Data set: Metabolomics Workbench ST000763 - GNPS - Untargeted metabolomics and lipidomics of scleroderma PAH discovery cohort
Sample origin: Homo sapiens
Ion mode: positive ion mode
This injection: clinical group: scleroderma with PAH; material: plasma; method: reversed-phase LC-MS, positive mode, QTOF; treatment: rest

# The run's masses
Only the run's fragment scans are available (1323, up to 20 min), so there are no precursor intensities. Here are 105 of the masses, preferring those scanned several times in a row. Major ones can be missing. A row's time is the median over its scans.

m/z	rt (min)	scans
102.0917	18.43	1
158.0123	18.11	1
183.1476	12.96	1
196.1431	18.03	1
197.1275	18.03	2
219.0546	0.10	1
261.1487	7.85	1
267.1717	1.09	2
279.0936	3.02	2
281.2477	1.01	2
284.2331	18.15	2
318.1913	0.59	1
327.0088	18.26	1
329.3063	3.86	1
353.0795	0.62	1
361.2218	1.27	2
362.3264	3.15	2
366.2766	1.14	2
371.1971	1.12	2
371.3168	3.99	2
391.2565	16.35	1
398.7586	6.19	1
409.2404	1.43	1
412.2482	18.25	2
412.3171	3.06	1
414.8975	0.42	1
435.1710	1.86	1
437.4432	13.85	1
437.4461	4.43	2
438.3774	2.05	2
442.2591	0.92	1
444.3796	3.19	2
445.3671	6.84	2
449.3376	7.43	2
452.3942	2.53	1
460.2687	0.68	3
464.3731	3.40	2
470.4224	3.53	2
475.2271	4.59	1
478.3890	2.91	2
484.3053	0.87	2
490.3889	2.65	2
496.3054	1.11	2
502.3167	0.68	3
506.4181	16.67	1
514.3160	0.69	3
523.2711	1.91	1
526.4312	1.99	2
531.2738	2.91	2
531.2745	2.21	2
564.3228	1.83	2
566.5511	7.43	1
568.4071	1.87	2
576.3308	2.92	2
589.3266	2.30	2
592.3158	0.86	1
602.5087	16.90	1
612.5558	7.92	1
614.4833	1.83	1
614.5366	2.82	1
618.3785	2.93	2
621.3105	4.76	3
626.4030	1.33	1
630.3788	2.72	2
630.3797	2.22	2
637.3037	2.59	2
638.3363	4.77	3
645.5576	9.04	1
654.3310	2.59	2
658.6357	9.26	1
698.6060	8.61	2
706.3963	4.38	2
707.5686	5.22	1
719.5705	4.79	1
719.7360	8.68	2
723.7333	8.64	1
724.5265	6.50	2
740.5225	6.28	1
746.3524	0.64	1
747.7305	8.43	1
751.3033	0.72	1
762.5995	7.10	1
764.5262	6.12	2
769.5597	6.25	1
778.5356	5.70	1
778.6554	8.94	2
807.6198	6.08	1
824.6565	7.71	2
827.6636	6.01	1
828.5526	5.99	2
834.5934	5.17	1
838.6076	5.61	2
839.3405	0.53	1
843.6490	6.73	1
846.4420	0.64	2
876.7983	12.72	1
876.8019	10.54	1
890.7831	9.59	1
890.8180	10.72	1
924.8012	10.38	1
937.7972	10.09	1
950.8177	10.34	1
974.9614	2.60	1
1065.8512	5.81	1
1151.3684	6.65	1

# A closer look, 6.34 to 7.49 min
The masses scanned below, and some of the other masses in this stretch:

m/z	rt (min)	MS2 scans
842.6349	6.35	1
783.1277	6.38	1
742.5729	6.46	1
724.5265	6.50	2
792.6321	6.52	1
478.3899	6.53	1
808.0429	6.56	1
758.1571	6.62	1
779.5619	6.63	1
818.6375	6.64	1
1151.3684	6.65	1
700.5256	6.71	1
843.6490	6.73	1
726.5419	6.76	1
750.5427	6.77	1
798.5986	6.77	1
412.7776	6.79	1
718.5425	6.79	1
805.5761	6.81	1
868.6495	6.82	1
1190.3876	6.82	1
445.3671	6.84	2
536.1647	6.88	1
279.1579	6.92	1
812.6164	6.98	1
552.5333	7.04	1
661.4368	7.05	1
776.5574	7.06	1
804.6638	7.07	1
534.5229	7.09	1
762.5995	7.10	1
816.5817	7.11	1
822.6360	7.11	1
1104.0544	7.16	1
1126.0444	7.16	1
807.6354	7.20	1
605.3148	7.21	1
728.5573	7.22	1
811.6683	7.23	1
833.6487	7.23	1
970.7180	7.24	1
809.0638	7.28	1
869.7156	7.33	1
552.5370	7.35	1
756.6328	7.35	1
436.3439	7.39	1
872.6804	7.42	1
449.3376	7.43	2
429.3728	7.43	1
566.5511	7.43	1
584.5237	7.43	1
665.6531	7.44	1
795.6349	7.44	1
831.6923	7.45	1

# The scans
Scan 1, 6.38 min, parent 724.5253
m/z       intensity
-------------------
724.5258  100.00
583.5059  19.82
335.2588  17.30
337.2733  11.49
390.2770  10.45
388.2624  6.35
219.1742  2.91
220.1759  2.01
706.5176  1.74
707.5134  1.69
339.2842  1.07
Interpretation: Composition C41H75NO7P+; not identified further. Estimated probability 0.99. Likely class: Glycerophospholipids.
Peak assignments:
- 724.5258 = precursor
- 706.5176 = C41H73NO6P+ (loss of H2O)
- 390.2770 = C20H41NO4P+
- 337.2733 = C21H37O3+
- 335.2588 = C21H35O3+
- 219.1742 = C15H23O+

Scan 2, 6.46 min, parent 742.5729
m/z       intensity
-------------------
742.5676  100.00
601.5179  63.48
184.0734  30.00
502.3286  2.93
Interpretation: Ranked ion formulas (unconfirmed): C42H81NO7P+, score 0.52. Top candidate: [M+H]+ of C42H80NO7P. Assuming C42H81NO7P+: fragments: 601.5179 C39H69O4+, 502.3286 C26H49NO6P+, 184.0734 C5H15NO4P+. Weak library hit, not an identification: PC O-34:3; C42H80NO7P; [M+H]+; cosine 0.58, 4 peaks.

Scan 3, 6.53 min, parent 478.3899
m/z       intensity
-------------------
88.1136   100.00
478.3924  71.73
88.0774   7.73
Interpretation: Tentative composition C29H52NO4+. This scan alone may not settle the call. Some main peaks are unassigned, so the spectrum may be mixed.

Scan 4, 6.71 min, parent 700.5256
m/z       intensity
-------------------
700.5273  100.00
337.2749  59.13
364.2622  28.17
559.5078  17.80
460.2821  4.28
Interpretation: Tentatively the lipid PE O-34:3 (C39H74NO7P, [M+H]+). Estimated probability 0.58.
Peak assignments:
- 700.5273 = precursor
- 559.5078 = C37H67O3+ (loss of C2H8NO4P)
- 460.2821 = C23H43NO6P+
- 337.2749 = C21H37O3+

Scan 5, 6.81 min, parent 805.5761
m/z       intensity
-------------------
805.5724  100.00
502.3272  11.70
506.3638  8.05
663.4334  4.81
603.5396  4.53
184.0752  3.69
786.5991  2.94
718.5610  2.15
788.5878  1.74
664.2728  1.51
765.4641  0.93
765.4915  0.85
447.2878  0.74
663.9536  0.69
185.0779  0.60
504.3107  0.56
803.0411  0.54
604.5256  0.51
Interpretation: Tentative composition C42H82N2O10P+. This ion alone may not settle the call. Estimated probability 0.53.
Peak assignments:
- 805.5724 = precursor
- 663.4334 = C33H64N2O9P+ (loss of C9H18O)
- 506.3638 = C26H53NO6P+
- 504.3107 = C25H47NO7P+
- 447.2878 = C23H44O6P+
- 184.0752 = C12H10NO+

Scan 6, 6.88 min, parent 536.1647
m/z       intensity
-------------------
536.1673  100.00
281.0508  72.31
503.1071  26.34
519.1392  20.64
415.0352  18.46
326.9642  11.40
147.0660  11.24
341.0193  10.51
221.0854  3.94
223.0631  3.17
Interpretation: Likely siloxane background ion. Estimated probability 0.95.

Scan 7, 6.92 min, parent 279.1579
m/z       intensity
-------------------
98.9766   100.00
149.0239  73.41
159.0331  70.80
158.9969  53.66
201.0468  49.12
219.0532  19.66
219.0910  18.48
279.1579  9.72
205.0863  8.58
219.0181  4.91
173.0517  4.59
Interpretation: Reads as calcium adduct ion (CaC10H27N2O4+). Estimated probability 0.73.

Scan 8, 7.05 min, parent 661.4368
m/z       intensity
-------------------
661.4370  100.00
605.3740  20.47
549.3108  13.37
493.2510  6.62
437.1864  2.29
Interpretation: Precursor loses C4H8 to 605.3740. Ranked ion formulas (unconfirmed): C42H62O4P+, score 0.16. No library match.

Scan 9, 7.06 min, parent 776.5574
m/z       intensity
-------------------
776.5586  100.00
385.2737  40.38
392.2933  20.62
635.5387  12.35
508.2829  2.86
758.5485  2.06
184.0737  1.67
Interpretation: Tentatively the lipid PE O-40:7 (C45H78NO7P, [M+H]+). Estimated probability 0.51.
Peak assignments:
- 776.5586 = precursor
- 758.5485 = C45H77NO6P+ (loss of H2O)
- 508.2829 = C27H43NO6P+
- 184.0737 = C5H15NO4P+

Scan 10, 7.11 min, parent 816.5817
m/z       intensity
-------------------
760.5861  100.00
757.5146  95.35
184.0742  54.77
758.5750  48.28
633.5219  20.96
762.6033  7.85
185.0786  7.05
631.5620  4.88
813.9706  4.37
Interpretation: Tentative composition C46H84NNaO7P+. Estimated probability 0.71. Likely class: Glycerophospholipids. This scan alone may not settle the call.
Peak assignments:
- 757.5146 = C43H75NaO7P+ (loss of C3H9N)

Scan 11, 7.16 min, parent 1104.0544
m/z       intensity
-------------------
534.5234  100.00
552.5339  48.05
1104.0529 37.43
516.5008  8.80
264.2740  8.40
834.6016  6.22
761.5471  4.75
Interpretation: Tentative composition C70H139N2O6+. Some main peaks are unassigned, so the spectrum may be mixed.

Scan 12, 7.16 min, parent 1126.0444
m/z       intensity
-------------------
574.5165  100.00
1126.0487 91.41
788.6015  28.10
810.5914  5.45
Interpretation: Tentative composition C70H138N2NaO6+. This ion alone may not settle the call. Some main peaks are unassigned, so the spectrum may be mixed.

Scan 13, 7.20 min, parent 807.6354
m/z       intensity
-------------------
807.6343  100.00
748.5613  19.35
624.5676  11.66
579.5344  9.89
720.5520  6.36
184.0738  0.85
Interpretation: Probably SM 40:2;O2, C45H89N2O6P, as [M+Na]+. This scan alone may not settle the call. Estimated probability 0.89.
Peak assignments:
- 807.6343 = precursor
- 748.5613 = C42H80NNaO6P+ (loss of C3H9N)

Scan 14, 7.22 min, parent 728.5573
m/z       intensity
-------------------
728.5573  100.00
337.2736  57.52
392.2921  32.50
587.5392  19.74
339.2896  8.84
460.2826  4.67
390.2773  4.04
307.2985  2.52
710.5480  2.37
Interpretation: Tentatively the lipid PE O-36:3 (C41H78NO7P, [M+H]+). Estimated probability 0.52.
Peak assignments:
- 728.5573 = precursor
- 710.5480 = C41H77NO6P+ (loss of H2O)
- 587.5392 = C39H71O3+ (loss of C2H8NO4P)
- 460.2826 = C23H43NO6P+
- 392.2921 = C20H43NO4P+
- 390.2773 = C20H41NO4P+
- 339.2896 = C21H39O3+
- 337.2736 = C21H37O3+
- 307.2985 = C21H39O+

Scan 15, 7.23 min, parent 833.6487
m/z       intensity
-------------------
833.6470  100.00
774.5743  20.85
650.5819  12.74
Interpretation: [M+Na]+ of SM 42:3;O2, C47H91N2O6P. Estimated probability 1.00.
Peak assignments:
- 833.6470 = precursor
- 774.5743 = C44H82NNaO6P+ (loss of C3H9N)

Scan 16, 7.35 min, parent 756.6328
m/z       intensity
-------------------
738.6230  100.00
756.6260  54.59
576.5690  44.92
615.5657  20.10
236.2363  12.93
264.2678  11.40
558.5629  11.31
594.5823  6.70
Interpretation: Precursor loses H2O to 738.6230, C6H12O6 to 576.5690. Formula: undetermined. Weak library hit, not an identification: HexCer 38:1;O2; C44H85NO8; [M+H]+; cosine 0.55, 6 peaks. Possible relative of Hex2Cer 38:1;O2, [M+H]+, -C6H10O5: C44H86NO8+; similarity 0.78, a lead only.

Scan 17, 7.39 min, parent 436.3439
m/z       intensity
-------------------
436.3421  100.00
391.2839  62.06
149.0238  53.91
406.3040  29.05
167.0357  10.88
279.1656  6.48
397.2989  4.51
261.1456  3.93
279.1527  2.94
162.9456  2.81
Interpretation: Tentative composition C26H46NO4+. This scan alone may not settle the call. Estimated probability 0.75.
Peak assignments:
- 436.3421 = precursor
- 391.2839 = C24H39O4+ (loss of C2H7N)
- 149.0238 = C8H5O3+

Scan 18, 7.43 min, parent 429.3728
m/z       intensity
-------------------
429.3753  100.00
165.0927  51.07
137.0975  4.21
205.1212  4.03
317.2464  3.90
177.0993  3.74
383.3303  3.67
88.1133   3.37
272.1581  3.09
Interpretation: Composition C29H49O2+; not identified further. This scan alone may not settle the call.

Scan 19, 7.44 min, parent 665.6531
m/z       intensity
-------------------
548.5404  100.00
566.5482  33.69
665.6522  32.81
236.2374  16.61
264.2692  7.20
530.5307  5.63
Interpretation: Probably Cer 42:2;O2, C42H81NO3, as [M+NH4]+. Estimated probability 0.75.
Peak assignments:
- 665.6522 = precursor
- 548.5404 = C36H70NO2+ (loss of C6H15NO)
- 264.2692 = C18H34N+
- 236.2374 = C16H30N+

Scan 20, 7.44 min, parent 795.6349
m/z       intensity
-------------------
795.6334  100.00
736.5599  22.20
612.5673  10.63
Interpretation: Ion C44H89N2NaO6P+, likely [M+Na]+ of C44H89N2O6P; structure open. Estimated probability 0.95. Likely class: Sphingolipids.
Peak assignments:
- 795.6334 = precursor
- 736.5599 = C41H80NNaO6P+ (loss of C3H9N)

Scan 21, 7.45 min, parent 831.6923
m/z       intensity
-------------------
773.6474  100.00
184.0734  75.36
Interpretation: Probably SM 42:1;O3, C47H95N2O7P, as [M+H]+. This scan alone may not settle the call. Estimated probability 0.77.
Peak assignments:
- 773.6474 = C45H90O7P+ (loss of C2H6N2)
- 184.0734 = C5H15NO4P+

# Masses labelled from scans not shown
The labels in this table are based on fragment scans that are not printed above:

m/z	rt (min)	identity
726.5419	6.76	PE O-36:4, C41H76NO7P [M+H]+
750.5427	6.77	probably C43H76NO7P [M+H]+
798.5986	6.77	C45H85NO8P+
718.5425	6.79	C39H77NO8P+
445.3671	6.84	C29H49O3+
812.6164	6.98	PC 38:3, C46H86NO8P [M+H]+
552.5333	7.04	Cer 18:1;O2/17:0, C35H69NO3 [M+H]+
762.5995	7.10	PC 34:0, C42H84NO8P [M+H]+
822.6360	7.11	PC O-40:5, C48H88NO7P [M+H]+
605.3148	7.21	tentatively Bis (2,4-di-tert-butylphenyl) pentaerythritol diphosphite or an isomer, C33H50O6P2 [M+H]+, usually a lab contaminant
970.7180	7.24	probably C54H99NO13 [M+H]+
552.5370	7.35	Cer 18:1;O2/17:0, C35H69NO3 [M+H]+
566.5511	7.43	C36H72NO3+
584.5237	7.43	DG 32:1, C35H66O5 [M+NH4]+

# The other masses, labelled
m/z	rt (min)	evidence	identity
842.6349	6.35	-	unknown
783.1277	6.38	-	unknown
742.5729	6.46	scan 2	unknown
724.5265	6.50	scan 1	C41H75NO7P+
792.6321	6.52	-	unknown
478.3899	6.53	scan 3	tentatively C29H52NO4+ (the spectrum may be mixed)
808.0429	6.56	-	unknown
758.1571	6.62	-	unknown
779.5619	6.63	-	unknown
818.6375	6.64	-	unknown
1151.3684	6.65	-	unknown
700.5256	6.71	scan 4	tentatively PE O-34:3, C39H74NO7P [M+H]+
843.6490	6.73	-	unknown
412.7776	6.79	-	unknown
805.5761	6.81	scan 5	tentatively C42H82N2O10P+
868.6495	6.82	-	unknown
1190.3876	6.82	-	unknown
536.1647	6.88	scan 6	probably a siloxane background ion
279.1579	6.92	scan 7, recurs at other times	probably a calcium adduct ion (perhaps background, or a peak's tail)
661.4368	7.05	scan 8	unknown
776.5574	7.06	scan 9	tentatively PE O-40:7, C45H78NO7P [M+H]+
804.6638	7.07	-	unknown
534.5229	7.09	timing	probably [M+H-H2O]+ of the molecule that gives 552.5333 (Cer 18:1;O2/17:0)
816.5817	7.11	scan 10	tentatively C46H84NNaO7P+
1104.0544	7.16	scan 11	tentatively C70H139N2O6+ (the spectrum may be mixed)
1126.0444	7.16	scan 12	tentatively C70H138N2NaO6+ (the spectrum may be mixed)
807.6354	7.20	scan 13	likely SM 40:2;O2, C45H89N2O6P [M+Na]+
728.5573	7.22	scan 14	tentatively PE O-36:3, C41H78NO7P [M+H]+
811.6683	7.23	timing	probably [M+H]+ of the molecule that gives 833.6487 (SM 42:3;O2)
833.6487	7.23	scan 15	SM 42:3;O2, C47H91N2O6P [M+Na]+
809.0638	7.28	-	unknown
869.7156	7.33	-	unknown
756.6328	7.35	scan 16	unknown
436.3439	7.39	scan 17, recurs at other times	tentatively C26H46NO4+ (perhaps background, or a peak's tail)
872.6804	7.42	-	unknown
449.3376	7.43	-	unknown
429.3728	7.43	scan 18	probably C29H49O2+
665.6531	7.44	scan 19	likely Cer 42:2;O2, C42H81NO3 [M+NH4]+
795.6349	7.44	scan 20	probably C44H89N2O6P [M+Na]+
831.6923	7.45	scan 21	likely SM 42:1;O3, C47H95N2O7P [M+H]+

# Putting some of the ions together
- At 7.04 min, 2 masses probably come from one molecule, Cer 18:1;O2/17:0 (C35H69NO3): 552.5333 [M+H]+ and 534.5229 [M+H-H2O]+.
- At 7.23 min, 2 masses probably come from one molecule, SM 42:3;O2 (C47H91N2O6P): 833.6487 [M+Na]+ and 811.6683 [M+H]+.